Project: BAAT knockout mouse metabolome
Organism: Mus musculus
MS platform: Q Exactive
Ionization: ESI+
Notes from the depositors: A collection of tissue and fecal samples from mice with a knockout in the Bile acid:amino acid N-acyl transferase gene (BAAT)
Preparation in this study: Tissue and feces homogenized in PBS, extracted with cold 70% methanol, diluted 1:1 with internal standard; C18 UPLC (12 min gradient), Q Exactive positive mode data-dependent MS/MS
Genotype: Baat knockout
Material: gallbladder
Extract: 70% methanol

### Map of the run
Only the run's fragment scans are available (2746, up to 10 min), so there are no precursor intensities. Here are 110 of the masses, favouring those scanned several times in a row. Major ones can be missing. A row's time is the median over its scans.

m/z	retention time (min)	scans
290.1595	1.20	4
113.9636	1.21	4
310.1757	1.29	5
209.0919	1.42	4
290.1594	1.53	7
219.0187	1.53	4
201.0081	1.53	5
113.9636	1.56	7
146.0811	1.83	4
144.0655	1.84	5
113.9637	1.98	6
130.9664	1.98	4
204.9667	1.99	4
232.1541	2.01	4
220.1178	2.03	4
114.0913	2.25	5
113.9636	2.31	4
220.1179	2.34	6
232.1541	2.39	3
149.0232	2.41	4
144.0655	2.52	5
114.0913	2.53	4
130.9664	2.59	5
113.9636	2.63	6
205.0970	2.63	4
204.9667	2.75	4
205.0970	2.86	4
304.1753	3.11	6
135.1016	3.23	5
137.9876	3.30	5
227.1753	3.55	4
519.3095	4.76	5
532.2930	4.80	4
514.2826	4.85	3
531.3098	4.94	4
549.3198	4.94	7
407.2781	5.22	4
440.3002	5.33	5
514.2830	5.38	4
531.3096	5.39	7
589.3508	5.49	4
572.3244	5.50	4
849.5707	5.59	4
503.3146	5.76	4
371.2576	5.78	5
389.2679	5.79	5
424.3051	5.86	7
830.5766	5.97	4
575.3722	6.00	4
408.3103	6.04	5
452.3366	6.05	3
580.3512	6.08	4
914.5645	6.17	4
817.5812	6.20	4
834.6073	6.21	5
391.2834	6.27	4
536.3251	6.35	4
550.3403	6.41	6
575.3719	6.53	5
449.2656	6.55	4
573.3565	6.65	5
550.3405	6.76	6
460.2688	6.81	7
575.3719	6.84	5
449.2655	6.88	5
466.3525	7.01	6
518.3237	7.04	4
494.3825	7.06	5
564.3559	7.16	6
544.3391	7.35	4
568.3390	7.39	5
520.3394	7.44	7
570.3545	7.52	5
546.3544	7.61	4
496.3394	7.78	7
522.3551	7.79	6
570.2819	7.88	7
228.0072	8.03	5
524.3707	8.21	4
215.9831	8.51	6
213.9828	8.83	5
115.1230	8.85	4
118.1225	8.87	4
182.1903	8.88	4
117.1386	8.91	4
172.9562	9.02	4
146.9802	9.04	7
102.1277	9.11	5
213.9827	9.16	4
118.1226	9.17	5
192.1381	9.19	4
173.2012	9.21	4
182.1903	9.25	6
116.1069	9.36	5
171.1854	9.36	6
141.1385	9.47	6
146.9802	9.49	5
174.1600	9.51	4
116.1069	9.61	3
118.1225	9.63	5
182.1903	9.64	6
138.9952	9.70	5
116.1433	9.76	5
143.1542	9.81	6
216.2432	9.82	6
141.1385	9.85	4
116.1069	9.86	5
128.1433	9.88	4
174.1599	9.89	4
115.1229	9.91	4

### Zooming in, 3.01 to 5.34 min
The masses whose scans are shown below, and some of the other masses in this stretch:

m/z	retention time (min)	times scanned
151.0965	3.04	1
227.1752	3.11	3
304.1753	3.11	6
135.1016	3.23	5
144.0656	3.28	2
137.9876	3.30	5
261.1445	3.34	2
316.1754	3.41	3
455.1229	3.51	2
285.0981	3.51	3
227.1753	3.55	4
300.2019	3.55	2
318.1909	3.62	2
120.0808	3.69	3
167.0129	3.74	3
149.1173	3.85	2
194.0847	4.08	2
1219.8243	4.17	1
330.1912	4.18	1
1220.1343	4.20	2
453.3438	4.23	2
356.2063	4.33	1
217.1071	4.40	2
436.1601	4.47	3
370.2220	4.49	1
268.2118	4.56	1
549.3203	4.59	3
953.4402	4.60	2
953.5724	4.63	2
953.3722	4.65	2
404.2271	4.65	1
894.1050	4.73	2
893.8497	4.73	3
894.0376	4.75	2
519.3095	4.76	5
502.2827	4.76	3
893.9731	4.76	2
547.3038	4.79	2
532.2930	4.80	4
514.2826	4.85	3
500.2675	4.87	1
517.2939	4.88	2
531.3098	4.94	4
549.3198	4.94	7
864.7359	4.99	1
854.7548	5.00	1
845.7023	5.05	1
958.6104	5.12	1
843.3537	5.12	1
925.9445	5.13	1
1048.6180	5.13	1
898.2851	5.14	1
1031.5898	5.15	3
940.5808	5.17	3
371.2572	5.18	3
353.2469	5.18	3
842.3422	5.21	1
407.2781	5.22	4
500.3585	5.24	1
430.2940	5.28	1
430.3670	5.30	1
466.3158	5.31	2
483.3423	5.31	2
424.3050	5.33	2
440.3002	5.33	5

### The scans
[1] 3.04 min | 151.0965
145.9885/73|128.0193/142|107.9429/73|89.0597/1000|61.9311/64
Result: Ion C6H15O4+, likely [M+H]+ of C6H14O4; structure open. Estimated probability 0.91.
Peak formulas, by exact mass:
- 89.0597 C4H9O2+ (loss of C2H6O2)
Candidates for C6H14O4 [M+H]+, with the chance of each:
- Triethylene glycol, OCCOCCOCCO: 39%
- other: 61%

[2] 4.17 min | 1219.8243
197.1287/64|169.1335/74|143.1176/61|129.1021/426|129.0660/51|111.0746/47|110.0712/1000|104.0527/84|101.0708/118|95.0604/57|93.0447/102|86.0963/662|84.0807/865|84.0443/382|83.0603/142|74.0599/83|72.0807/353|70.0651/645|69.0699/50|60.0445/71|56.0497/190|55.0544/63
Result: Fragments with one fitting formula: 169.1335 C9H17N2O+, 143.1176 C7H15N2O+, 129.1021 C6H13N2O+, 129.0660 C5H9N2O2+, 110.0712 C5H8N3+, 101.0708 C4H9N2O+, 95.0604 C5H7N2+, 93.0447 C5H5N2+, 86.0963 C5H12N+, 84.0807 C5H10N+, 84.0443 C4H6NO+, 83.0603 C4H7N2+, 74.0599 C3H8NO+, 72.0807 C4H10N+, 70.0651 C4H8N+, 69.0699 C5H9+, 60.0445 C2H6NO+, 56.0497 C3H6N+, 55.0544 C4H7+. Often a marker: 110.0712 (histidine immonium), 86.0963 (leucine or isoleucine immonium), 84.0807 (lysine or pipecolate immonium); isomers are possible. Formula: undetermined. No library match.

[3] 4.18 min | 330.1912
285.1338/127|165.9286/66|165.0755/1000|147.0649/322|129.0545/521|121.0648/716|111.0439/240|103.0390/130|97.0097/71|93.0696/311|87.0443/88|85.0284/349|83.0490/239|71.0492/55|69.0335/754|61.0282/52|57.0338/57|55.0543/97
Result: Ion formula C16H28NO6+; adduct and structure open. Estimated probability 0.94.
Peak formulas, by exact mass:
- 55.0543 C4H7+
- 57.0338 C3H5O+
- 61.0282 C2H5O2+
- 69.0335 C4H5O+
- 71.0492 C4H7O+
- 83.0490 C5H7O+
- 85.0284 C4H5O2+
- 87.0443 C4H7O2+
- 93.0696 C7H9+
- 103.0390 C4H7O3+
- 111.0439 C6H7O2+
- 121.0648 C8H9O+
- 129.0545 C6H9O3+
- 147.0649 C6H11O4+
- 165.0755 C6H13O5+
- 285.1338 C14H21O6+ (loss of C2H7N)
Candidates for C16H24O6 [M+NH4]+, with the chance of each:
- CCC1(c2ccc(C)cc2)OC(C(O)CO)C(C(O)CO)O1: 14%
- CC(C)c1ccc(C2OC(CO)C(O)C(C(O)CO)O2)cc1: 3%
- other: 83%

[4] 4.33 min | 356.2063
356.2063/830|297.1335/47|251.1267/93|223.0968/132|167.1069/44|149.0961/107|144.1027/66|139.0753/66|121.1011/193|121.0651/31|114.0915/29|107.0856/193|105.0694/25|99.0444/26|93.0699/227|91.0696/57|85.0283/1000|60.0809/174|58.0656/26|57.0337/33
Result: Level 3: CAR 11:3;O2 | C18H29NO6 | [M+H]+.
Peak formulas, by exact mass:
- 60.0809 C3H10N+
- 85.0283 C4H5O2+
- 93.0699 C7H9+
- 107.0856 C8H11+
- 121.1011 C9H13+
- 139.0753 C8H11O2+
- 144.1027 C7H14NO2+
- 149.0961 C10H13O+
- 167.1069 C10H15O2+
- 223.0968 C12H15O4+
- 251.1267 C14H19O4+
- 297.1335 C15H21O6+ (loss of C3H9N)
- 356.2063 C18H30NO6+ (precursor)

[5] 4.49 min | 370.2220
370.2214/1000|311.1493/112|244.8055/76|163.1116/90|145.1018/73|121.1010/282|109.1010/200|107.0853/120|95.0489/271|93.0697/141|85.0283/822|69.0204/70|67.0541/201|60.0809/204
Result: Fragments are those of a acylcarnitine. Mass fits CAR 12:3;O2, C19H31NO6, as [M+H]+. Only the carbons, unsaturation and extra oxygens of the chain are known.
Peak formulas, by exact mass:
- 60.0809 C3H10N+
- 67.0541 C5H7+
- 85.0283 C4H5O2+
- 93.0697 C7H9+
- 95.0489 C6H7O+
- 107.0853 C8H11+
- 109.1010 C8H13+
- 121.1010 C9H13+
- 145.1018 C11H13+
- 163.1116 C11H15O+
- 311.1493 C16H23O6+ (loss of C3H9N)
- 370.2214 C19H32NO6+ (precursor)

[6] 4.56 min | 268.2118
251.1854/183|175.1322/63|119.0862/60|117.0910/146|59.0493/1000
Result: Ion C12H30NO5+, likely [M+NH4]+ of C12H26O5; structure open. Estimated probability 0.98.
Peak formulas, by exact mass:
- 59.0493 C3H7O+
- 117.0910 C6H13O2+
- 119.0862 C9H11+
- 175.1322 C9H19O3+
- 251.1854 C12H27O5+ (loss of NH3)
Candidates for C12H26O5 [M+NH4]+, with the chance of each:
- 3-[3-[3-(3-hydroxypropoxy)propoxy]propoxy]propan-1-ol, OCCCOCCCOCCCOCCCO: 48%
- Tetrapropylene glycol, CC(O)COC(C)COC(C)COC(C)CO: 23%
- other: 29%

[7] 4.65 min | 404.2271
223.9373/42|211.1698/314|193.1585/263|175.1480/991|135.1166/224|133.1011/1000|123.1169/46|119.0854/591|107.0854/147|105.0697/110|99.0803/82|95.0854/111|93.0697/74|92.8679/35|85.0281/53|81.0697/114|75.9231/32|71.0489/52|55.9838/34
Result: Ion C19H34NO8+, likely [M+NH4]+ of C19H30O8; structure open. Estimated probability 0.98.
Peak formulas, by exact mass:
- 71.0489 C4H7O+
- 81.0697 C6H9+
- 85.0281 C4H5O2+
- 93.0697 C7H9+
- 95.0854 C7H11+
- 99.0803 C6H11O+
- 105.0697 C8H9+
- 107.0854 C8H11+
- 119.0854 C9H11+
- 123.1169 C9H15+
- 133.1011 C10H13+
- 135.1166 C10H15+
- 175.1480 C13H19+
- 193.1585 C13H21O+
- 211.1698 C13H23O2+

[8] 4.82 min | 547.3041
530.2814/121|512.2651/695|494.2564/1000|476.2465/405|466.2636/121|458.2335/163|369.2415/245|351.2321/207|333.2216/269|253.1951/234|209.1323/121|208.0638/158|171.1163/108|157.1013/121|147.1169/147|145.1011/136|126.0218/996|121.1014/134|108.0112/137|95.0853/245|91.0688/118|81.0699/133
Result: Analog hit: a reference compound | CC(CCC(=O)O)C1CCC2C3C(O)CC4CC(NCCS(=O)(=O)O)CCC4(C)C3CC(O)C12C | [M+NH4]+ | delta +13.9793 | +O -H2. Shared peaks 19, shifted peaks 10. So [M+NH4]+ of C26H43NO8S. The scaffold is a hypothesis.
Peak formulas, by exact mass:
- 81.0699 C6H9+
- 95.0853 C7H11+
- 108.0112 C2H6NO2S+
- 121.1014 C9H13+
- 126.0218 C2H8NO3S+
- 145.1011 C11H13+
- 147.1169 C11H15+
- 157.1013 C12H13+
- 171.1163 C13H15+
- 458.2335 C23H38O7S+•
- 476.2465 C26H38NO5S+
- 494.2564 C26H40NO6S+ (loss of 2 H2O + NH3)

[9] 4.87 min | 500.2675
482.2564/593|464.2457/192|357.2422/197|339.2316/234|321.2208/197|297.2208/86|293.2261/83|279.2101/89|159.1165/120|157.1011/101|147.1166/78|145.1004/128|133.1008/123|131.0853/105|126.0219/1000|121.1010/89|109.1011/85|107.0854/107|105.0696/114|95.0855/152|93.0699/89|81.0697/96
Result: Ion C25H42NO7S+, likely [M+H]+ of C25H41NO7S; structure open. Estimated probability 0.75.
Peak formulas, by exact mass:
- 81.0697 C6H9+
- 93.0699 C7H9+
- 95.0855 C7H11+
- 105.0696 C8H9+
- 107.0854 C8H11+
- 109.1011 C8H13+
- 121.1010 C9H13+
- 126.0219 C2H8NO3S+
- 131.0853 C10H11+
- 133.1008 C10H13+
- 145.1004 C11H13+
- 147.1166 C11H15+
- 157.1011 C12H13+
- 159.1165 C12H15+
- 293.2261 C22H29+
- 297.2208 C21H29O+
- 321.2208 C23H29O+
- 339.2316 C23H31O2+
- 357.2422 C23H33O3+
- 464.2457 C25H38NO5S+ (loss of 2 H2O)
- 482.2564 C25H40NO6S+ (loss of H2O)
Candidates for C25H41NO7S [M+H]+, with the chance of each:
- CC(CC(=O)NCCS(=O)(=O)O)C1CCC2C3C(O)C(O)C4CC(=O)CCC4(C)C3CCC12C (in silico): 13%
- CC(CC(=O)NCCS(=O)(=O)O)C1CCC2C3CC(=O)C4(O)CC(O)CCC4(C)C3CCC12C (in silico): 3%
- other: 84%

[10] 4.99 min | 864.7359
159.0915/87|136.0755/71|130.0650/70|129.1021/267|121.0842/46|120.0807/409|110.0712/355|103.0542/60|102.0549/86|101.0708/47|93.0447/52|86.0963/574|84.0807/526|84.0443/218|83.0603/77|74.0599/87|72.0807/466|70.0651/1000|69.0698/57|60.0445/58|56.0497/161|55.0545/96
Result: Fragments with one fitting formula: 159.0915 C10H11N2+, 136.0755 C8H10NO+, 130.0650 C9H8N+, 129.1021 C6H13N2O+, 120.0807 C8H10N+, 110.0712 C5H8N3+, 103.0542 C8H7+, 102.0549 C4H8NO2+, 93.0447 C5H5N2+, 86.0963 C5H12N+, 84.0807 C5H10N+, 84.0443 C4H6NO+, 83.0603 C4H7N2+, 74.0599 C3H8NO+, 72.0807 C4H10N+, 70.0651 C4H8N+, 69.0698 C5H9+, 60.0445 C2H6NO+, 56.0497 C3H6N+, 55.0545 C4H7+. Often a marker: 120.0807 (phenylalanine immonium), 110.0712 (histidine immonium), 86.0963 (leucine or isoleucine immonium); isomers are possible. Formula: undetermined. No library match.

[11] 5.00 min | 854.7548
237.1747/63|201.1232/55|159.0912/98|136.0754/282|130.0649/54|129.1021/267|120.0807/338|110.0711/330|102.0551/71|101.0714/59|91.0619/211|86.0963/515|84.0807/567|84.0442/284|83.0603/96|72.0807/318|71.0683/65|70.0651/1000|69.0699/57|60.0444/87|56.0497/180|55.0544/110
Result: Fragments with one fitting formula: 159.0912 C10H11N2+, 136.0754 C8H10NO+, 130.0649 C9H8N+, 129.1021 C6H13N2O+, 120.0807 C8H10N+, 110.0711 C5H8N3+, 102.0551 C4H8NO2+, 101.0714 C4H9N2O+, 86.0963 C5H12N+, 84.0807 C5H10N+, 84.0442 C4H6NO+, 83.0603 C4H7N2+, 72.0807 C4H10N+, 70.0651 C4H8N+, 69.0699 C5H9+, 60.0444 C2H6NO+, 56.0497 C3H6N+, 55.0544 C4H7+. Often a marker: 136.0754 (tyrosine immonium), 120.0807 (phenylalanine immonium), 110.0711 (histidine immonium); isomers are possible. Formula: undetermined. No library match.

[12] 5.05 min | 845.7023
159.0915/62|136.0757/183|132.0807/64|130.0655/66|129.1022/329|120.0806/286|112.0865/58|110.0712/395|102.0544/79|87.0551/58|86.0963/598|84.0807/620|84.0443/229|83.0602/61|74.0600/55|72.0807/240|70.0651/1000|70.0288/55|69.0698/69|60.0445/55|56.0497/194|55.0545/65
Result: Fragments with one fitting formula: 159.0915 C10H11N2+, 136.0757 C8H10NO+, 132.0807 C9H10N+, 130.0655 C9H8N+, 129.1022 C6H13N2O+, 120.0806 C8H10N+, 112.0865 C5H10N3+, 110.0712 C5H8N3+, 102.0544 C4H8NO2+, 87.0551 C3H7N2O+, 86.0963 C5H12N+, 84.0807 C5H10N+, 84.0443 C4H6NO+, 83.0602 C4H7N2+, 74.0600 C3H8NO+, 72.0807 C4H10N+, 70.0651 C4H8N+, 70.0288 C3H4NO+, 69.0698 C5H9+, 60.0445 C2H6NO+, 56.0497 C3H6N+, 55.0545 C4H7+. Often a marker: 136.0757 (tyrosine immonium), 120.0806 (phenylalanine immonium), 110.0712 (histidine immonium); isomers are possible. Formula: undetermined. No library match.

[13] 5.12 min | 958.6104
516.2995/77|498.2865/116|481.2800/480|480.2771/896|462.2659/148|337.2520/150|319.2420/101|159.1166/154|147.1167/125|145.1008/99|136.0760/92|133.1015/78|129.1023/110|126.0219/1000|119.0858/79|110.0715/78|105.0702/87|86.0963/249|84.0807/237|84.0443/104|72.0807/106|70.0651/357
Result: Fragments with one fitting formula: 159.1166 C12H15+, 147.1167 C11H15+, 145.1008 C11H13+, 136.0760 C8H10NO+, 133.1015 C10H13+, 129.1023 C6H13N2O+, 119.0858 C9H11+, 110.0715 C5H8N3+, 105.0702 C8H9+, 86.0963 C5H12N+, 84.0807 C5H10N+, 84.0443 C4H6NO+, 72.0807 C4H10N+, 70.0651 C4H8N+. Often a marker: 86.0963 (leucine or isoleucine immonium), 84.0807 (lysine or pipecolate immonium), 70.0651 (proline immonium); isomers are possible. Formula: undetermined. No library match.

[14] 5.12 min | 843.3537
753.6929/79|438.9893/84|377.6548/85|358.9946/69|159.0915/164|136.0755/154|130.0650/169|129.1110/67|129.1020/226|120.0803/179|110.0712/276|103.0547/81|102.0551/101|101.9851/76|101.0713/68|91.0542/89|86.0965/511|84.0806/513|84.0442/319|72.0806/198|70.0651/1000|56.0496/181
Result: Tentative composition C46H52N4NaO10+. This ion alone may not settle the call. Estimated probability 0.56.
Peak formulas, by exact mass:
- 56.0496 C3H6N+
- 70.0651 C4H8N+
- 72.0806 C4H10N+
- 84.0442 C4H6NO+
- 84.0806 C5H10N+
- 86.0965 C5H12N+
- 91.0542 C7H7+
- 101.0713 C4H9N2O+
- 102.0551 C4H8NO2+
- 103.0547 C8H7+
- 110.0712 C5H8N3+
- 120.0803 C8H10N+
- 129.1020 C6H13N2O+
- 130.0650 C9H8N+
- 136.0755 C8H10NO+
- 159.0915 C10H11N2+

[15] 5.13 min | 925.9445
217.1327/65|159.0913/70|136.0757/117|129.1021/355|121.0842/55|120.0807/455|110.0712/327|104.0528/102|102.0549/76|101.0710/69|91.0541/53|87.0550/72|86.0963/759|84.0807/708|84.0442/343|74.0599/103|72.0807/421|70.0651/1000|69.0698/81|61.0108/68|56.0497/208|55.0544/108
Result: Fragments with one fitting formula: 159.0913 C10H11N2+, 136.0757 C8H10NO+, 129.1021 C6H13N2O+, 120.0807 C8H10N+, 110.0712 C5H8N3+, 102.0549 C4H8NO2+, 101.0710 C4H9N2O+, 91.0541 C7H7+, 87.0550 C3H7N2O+, 86.0963 C5H12N+, 84.0807 C5H10N+, 84.0442 C4H6NO+, 74.0599 C3H8NO+, 72.0807 C4H10N+, 70.0651 C4H8N+, 69.0698 C5H9+, 56.0497 C3H6N+, 55.0544 C4H7+. Often a marker: 120.0807 (phenylalanine immonium), 110.0712 (histidine immonium), 86.0963 (leucine or isoleucine immonium); isomers are possible. Formula: undetermined. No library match.

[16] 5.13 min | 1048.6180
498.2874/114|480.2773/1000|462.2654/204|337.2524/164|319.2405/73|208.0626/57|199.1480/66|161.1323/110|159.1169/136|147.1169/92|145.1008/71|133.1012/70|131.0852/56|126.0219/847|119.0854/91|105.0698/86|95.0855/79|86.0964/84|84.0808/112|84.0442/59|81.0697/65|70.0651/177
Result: Tentative composition C52H94N3O14S2+. This ion alone may not settle the call. Estimated probability 0.87.
Peak formulas, by exact mass:
- 70.0651 C4H8N+
- 81.0697 C6H9+
- 84.0442 C4H6NO+
- 84.0808 C5H10N+
- 86.0964 C5H12N+
- 95.0855 C7H11+
- 105.0698 C8H9+
- 119.0854 C9H11+
- 126.0219 C2H8NO3S+
- 131.0852 C10H11+
- 133.1012 C10H13+
- 145.1008 C11H13+
- 147.1169 C11H15+
- 159.1169 C12H15+
- 161.1323 C12H17+
- 199.1480 C15H19+
- 480.2773 C26H42NO5S+

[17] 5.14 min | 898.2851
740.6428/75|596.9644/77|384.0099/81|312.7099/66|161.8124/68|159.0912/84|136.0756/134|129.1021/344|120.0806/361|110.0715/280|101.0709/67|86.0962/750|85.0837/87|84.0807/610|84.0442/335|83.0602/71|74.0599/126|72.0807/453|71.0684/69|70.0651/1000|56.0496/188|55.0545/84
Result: Fragments with one fitting formula: 159.0912 C10H11N2+, 136.0756 C8H10NO+, 129.1021 C6H13N2O+, 120.0806 C8H10N+, 110.0715 C5H8N3+, 101.0709 C4H9N2O+, 86.0962 C5H12N+, 84.0807 C5H10N+, 84.0442 C4H6NO+, 83.0602 C4H7N2+, 74.0599 C3H8NO+, 72.0807 C4H10N+, 70.0651 C4H8N+, 56.0496 C3H6N+, 55.0545 C4H7+. Often a marker: 120.0806 (phenylalanine immonium), 110.0715 (histidine immonium), 86.0962 (leucine or isoleucine immonium); isomers are possible. Formula: undetermined. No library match.

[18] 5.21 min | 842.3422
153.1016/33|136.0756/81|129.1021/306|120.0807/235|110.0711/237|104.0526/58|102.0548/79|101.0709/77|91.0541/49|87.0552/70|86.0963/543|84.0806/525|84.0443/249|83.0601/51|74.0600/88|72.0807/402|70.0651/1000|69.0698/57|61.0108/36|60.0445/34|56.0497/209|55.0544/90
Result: Fragments with one fitting formula: 136.0756 C8H10NO+, 129.1021 C6H13N2O+, 120.0807 C8H10N+, 110.0711 C5H8N3+, 102.0548 C4H8NO2+, 101.0709 C4H9N2O+, 87.0552 C3H7N2O+, 86.0963 C5H12N+, 84.0806 C5H10N+, 84.0443 C4H6NO+, 83.0601 C4H7N2+, 74.0600 C3H8NO+, 72.0807 C4H10N+, 70.0651 C4H8N+, 69.0698 C5H9+, 56.0497 C3H6N+, 55.0544 C4H7+. Often a marker: 120.0807 (phenylalanine immonium), 110.0711 (histidine immonium), 86.0963 (leucine or isoleucine immonium); isomers are possible. Formula: undetermined. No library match.

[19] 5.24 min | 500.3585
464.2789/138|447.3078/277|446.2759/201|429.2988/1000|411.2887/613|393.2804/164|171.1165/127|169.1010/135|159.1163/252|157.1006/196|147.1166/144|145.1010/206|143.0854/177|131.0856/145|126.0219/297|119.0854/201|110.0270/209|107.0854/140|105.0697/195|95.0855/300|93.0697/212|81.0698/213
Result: Ion C27H50NO7+, likely [M+NH4]+ of C27H46O7; structure open. Estimated probability 0.94.
Peak formulas, by exact mass:
- 81.0698 C6H9+
- 93.0697 C7H9+
- 95.0855 C7H11+
- 105.0697 C8H9+
- 107.0854 C8H11+
- 119.0854 C9H11+
- 131.0856 C10H11+
- 143.0854 C11H11+
- 145.1010 C11H13+
- 147.1166 C11H15+
- 157.1006 C12H13+
- 159.1163 C12H15+
- 169.1010 C13H13+
- 171.1165 C13H15+
- 411.2887 C27H39O3+
- 429.2988 C27H41O4+
Candidates for C27H46O7 [M+NH4]+, with the chance of each:
- CC(CCC(O)C(C)C(=O)O)C1CCC2C3C(O)C(O)C4CC(O)CCC4(C)C3CC(O)C12C: 8%
- CC(CCC(O)C(C)C(=O)O)C1CCC2C3C(O)CC4CC(O)CC(O)C4(C)C3CC(O)C12C: 3%
- other: 89%

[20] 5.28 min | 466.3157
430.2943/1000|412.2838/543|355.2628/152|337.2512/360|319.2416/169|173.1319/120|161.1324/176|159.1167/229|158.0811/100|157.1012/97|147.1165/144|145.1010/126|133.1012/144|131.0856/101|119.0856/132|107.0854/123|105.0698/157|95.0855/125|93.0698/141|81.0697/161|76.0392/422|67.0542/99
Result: Putatively glycocholic acid (C26H43NO6, [M+H]+): CC(CCC(=O)NCC(=O)O)C1CCC2C3C(O)CC4CC(O)CCC4(C)C3CC(O)C12C The isomer glycohyocholic acid (CC(CCC(=O)NCC(=O)O)C1CCC2C3C(O)C(O)C4CC(O)CCC4(C)C3CCC12C) fits about as well.
Peak formulas, by exact mass:
- 67.0542 C5H7+
- 76.0392 C2H6NO2+
- 81.0697 C6H9+
- 93.0698 C7H9+
- 95.0855 C7H11+
- 105.0698 C8H9+
- 107.0854 C8H11+
- 119.0856 C9H11+
- 131.0856 C10H11+
- 133.1012 C10H13+
- 145.1010 C11H13+
- 147.1165 C11H15+
- 157.1012 C12H13+
- 158.0811 C7H12NO3+
- 159.1167 C12H15+
- 161.1324 C12H17+
- 173.1319 C13H17+
- 319.2416 C24H31+
- 337.2512 C24H33O+
- 412.2838 C26H38NO3+ (loss of 3 H2O)
- 430.2943 C26H40NO4+ (loss of 2 H2O)

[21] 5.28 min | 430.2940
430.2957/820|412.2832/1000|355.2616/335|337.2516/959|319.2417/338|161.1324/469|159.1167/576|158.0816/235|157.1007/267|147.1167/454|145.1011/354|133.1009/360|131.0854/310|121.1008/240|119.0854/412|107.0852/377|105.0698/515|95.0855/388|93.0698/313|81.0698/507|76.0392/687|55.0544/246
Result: Elutes with scan 20, and together they fit one molecule, C26H43NO6, as [M+H]+ there and [M+H-2H2O]+ here. So this ion is probably C26H40NO4+.
Peak formulas, by exact mass:
- 55.0544 C4H7+
- 76.0392 C2H6NO2+
- 81.0698 C6H9+
- 93.0698 C7H9+
- 95.0855 C7H11+
- 105.0698 C8H9+
- 107.0852 C8H11+
- 119.0854 C9H11+
- 121.1008 C9H13+
- 131.0854 C10H11+
- 133.1009 C10H13+
- 145.1011 C11H13+
- 147.1167 C11H15+
- 157.1007 C12H13+
- 158.0816 C7H12NO3+
- 159.1167 C12H15+
- 161.1324 C12H17+
- 319.2417 C24H31+
- 337.2516 C24H33O+ (loss of C2H7NO3)
- 355.2616 C24H35O2+ (loss of C2H5NO2)
- 412.2832 C26H38NO3+ (loss of H2O)
- 430.2957 C26H40NO4+ (precursor)

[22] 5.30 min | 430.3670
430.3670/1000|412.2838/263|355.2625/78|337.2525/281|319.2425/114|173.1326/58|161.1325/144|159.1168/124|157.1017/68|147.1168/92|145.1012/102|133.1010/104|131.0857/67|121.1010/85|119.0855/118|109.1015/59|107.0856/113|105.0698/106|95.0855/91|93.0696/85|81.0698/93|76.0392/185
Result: Fragments with one fitting formula: 173.1326 C13H17+, 161.1325 C12H17+, 159.1168 C12H15+, 147.1168 C11H15+, 145.1012 C11H13+, 133.1010 C10H13+, 131.0857 C10H11+, 121.1010 C9H13+, 119.0855 C9H11+, 109.1015 C8H13+, 107.0856 C8H11+, 105.0698 C8H9+, 95.0855 C7H11+, 93.0696 C7H9+, 81.0698 C6H9+, 76.0392 C2H6NO2+. Formula: undetermined. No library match.

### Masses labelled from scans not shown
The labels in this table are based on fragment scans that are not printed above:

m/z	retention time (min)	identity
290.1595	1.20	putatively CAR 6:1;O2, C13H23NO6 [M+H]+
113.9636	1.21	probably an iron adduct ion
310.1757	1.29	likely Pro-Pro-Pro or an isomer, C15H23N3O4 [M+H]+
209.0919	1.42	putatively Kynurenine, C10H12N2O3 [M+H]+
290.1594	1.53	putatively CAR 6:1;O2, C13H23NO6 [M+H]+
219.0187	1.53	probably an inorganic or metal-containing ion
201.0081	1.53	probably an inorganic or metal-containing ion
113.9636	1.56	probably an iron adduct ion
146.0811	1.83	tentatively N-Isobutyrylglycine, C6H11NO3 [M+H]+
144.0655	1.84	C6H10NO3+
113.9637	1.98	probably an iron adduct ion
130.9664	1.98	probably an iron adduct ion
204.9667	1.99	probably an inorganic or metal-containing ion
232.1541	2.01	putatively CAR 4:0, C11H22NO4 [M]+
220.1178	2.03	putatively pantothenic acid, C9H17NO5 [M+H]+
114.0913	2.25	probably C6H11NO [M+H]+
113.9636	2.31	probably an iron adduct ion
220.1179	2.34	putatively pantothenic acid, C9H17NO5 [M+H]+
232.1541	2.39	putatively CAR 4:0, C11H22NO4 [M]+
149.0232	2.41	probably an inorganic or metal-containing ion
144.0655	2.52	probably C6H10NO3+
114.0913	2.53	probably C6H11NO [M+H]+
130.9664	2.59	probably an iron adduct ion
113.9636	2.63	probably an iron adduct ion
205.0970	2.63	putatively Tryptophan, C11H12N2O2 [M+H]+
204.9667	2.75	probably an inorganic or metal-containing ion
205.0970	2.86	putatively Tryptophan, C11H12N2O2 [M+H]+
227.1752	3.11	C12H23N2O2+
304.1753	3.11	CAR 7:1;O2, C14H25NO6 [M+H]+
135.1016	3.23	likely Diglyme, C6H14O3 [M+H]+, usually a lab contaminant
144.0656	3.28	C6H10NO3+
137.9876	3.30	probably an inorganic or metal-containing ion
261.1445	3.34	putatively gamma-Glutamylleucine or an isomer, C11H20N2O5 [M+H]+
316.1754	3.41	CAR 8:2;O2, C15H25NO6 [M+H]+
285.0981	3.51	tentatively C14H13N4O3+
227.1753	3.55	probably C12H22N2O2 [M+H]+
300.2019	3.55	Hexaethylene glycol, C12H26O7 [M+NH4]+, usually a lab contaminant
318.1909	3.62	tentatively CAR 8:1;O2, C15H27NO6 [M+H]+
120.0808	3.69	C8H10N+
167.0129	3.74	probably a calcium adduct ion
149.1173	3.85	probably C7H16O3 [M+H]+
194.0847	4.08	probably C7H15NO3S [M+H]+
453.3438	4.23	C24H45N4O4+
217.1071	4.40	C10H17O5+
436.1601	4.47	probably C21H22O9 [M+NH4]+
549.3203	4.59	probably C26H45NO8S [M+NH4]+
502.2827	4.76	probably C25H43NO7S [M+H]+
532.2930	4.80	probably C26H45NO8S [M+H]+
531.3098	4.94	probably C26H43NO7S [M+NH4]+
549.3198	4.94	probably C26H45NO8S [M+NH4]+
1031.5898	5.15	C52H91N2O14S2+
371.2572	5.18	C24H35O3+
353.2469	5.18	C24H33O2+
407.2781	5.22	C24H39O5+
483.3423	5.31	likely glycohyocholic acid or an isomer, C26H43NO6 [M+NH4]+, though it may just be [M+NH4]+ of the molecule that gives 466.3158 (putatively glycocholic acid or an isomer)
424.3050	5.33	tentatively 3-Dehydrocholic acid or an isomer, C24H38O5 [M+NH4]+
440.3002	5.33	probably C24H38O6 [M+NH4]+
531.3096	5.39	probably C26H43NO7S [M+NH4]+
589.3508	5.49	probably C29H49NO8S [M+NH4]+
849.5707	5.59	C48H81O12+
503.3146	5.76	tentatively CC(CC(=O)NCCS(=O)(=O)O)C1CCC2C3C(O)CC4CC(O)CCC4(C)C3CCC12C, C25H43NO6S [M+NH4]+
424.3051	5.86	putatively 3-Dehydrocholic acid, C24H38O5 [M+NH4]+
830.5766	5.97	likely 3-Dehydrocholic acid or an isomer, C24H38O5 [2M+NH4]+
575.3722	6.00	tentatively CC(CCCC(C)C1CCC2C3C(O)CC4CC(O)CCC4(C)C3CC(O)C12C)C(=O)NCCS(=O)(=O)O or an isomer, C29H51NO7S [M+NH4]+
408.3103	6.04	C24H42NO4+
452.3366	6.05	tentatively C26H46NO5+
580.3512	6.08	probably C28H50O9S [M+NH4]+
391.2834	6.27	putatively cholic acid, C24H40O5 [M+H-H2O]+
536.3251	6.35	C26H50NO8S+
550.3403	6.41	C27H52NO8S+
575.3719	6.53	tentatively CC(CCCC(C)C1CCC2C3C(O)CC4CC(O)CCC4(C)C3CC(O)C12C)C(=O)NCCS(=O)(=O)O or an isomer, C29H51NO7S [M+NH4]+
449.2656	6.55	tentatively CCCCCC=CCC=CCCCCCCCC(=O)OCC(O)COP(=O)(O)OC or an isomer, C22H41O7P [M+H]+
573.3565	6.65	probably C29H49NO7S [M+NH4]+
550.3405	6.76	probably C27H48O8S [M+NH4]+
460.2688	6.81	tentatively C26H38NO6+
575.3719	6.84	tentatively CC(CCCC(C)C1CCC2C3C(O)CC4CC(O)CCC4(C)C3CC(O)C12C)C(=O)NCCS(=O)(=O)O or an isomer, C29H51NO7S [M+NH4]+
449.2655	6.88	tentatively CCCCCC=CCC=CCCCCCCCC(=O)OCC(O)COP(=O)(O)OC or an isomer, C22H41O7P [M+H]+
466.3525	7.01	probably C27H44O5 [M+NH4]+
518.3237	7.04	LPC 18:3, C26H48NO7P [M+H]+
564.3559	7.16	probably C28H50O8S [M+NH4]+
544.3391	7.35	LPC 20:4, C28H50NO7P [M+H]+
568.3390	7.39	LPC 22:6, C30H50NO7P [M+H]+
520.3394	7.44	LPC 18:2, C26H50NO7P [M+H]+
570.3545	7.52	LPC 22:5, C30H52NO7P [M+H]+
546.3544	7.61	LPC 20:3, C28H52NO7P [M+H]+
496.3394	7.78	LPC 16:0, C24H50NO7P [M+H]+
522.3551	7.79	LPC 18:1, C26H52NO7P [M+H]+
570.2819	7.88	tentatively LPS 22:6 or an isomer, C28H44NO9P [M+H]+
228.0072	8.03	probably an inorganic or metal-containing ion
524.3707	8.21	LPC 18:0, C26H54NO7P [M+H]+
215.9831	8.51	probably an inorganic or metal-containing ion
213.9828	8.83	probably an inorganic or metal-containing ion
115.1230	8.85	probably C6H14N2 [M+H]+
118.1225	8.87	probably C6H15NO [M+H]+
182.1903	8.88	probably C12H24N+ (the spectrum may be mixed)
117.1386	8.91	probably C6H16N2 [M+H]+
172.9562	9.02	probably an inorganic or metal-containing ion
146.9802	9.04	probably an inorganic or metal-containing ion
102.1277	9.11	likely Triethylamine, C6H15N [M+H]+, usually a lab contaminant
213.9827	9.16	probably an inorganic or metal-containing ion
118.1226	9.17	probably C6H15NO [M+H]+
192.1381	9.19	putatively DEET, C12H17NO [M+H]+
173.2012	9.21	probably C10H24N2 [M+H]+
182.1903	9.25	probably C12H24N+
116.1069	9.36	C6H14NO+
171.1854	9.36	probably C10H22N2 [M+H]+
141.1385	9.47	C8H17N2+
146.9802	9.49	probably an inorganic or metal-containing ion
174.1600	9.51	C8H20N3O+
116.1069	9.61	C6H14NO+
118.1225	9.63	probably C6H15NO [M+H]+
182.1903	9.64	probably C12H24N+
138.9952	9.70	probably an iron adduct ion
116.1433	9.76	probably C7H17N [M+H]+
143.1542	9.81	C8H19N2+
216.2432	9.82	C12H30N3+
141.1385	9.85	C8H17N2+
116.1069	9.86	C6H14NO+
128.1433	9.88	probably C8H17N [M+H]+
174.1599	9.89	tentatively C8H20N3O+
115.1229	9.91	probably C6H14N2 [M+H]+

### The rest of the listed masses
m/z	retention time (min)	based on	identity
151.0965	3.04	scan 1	probably C6H14O4 [M+H]+
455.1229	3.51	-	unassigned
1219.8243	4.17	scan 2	unassigned
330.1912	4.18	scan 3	C16H28NO6+
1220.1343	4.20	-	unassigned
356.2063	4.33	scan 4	CAR 11:3;O2, C18H29NO6 [M+H]+
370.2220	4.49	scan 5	CAR 12:3;O2, C19H31NO6 [M+H]+
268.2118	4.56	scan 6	probably C12H26O5 [M+NH4]+
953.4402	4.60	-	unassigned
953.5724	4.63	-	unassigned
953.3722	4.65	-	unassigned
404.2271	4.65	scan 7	probably C19H30O8 [M+NH4]+
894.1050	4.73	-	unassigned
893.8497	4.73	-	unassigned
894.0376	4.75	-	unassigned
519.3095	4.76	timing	probably [M+NH4]+ of the molecule that gives 502.2827 (C25H43NO7S)
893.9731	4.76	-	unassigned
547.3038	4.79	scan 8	probably C26H43NO8S [M+NH4]+
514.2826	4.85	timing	probably [M+H-H2O]+ of the molecule that gives 532.2930 (C26H45NO8S)
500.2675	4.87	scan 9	probably C25H41NO7S [M+H]+
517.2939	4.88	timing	probably [M+NH4]+ of the molecule that gives 500.2675 (C25H41NO7S)
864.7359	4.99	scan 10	unassigned
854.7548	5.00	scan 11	unassigned
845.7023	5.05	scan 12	unassigned
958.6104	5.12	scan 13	unassigned
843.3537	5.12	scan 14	tentatively C46H52N4NaO10+
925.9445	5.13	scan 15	unassigned
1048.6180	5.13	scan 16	tentatively C52H94N3O14S2+
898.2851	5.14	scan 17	unassigned
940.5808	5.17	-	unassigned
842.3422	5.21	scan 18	unassigned
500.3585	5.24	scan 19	probably C27H46O7 [M+NH4]+
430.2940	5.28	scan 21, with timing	probably [M+H-2H2O]+ of the molecule that gives 466.3158 (putatively glycocholic acid or an isomer)
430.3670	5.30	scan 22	unassigned
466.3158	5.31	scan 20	putatively glycocholic acid or an isomer, C26H43NO6 [M+H]+
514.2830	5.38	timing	probably [M+H]+ of the molecule that gives 531.3096 (C26H43NO7S)
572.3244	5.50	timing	probably [M+H]+ of the molecule that gives 589.3508 (C29H49NO8S)
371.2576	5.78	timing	probably [M+H-2H2O]+ of the molecule that gives 424.3051 (putatively 3-Dehydrocholic acid)
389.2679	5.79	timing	probably [M+H-H2O]+ of the molecule that gives 424.3051 (putatively 3-Dehydrocholic acid)
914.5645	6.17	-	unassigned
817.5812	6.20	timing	probably [2M+H]+ of the molecule that gives 391.2834 (putatively cholic acid)
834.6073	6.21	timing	probably [2M+NH4]+ of the molecule that gives 391.2834 (putatively cholic acid)
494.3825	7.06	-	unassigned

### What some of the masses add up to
- At 4.76 min, 2 masses probably come from one molecule, C25H43NO7S: 502.2827 [M+H]+ and 519.3095 [M+NH4]+.
- At 4.80 min, 2 masses probably come from one molecule, C26H45NO8S: 532.2930 [M+H]+ and 514.2826 [M+H-H2O]+.
- At 4.87 min, 2 masses probably come from one molecule, C25H41NO7S: 500.2675 [M+H]+ and 517.2939 [M+NH4]+.
- At 5.31 min, 2 masses probably come from one molecule, putatively glycocholic acid or an isomer (C26H43NO6): 466.3158 [M+H]+ and 430.2940 [M+H-2H2O]+.
- At 5.39 min, 2 masses probably come from one molecule, C26H43NO7S: 531.3096 [M+NH4]+ and 514.2830 [M+H]+.
- At 5.49 min, 2 masses probably come from one molecule, C29H49NO8S: 589.3508 [M+NH4]+ and 572.3244 [M+H]+.
- At 5.86 min, 3 masses probably come from one molecule, putatively 3-Dehydrocholic acid (C24H38O5): 424.3051 [M+NH4]+, 389.2679 [M+H-H2O]+ and 371.2576 [M+H-2H2O]+.
- At 6.27 min, 3 masses probably come from one molecule, putatively cholic acid (C24H40O5): 391.2834 [M+H-H2O]+, 817.5812 [2M+H]+ and 834.6073 [2M+NH4]+.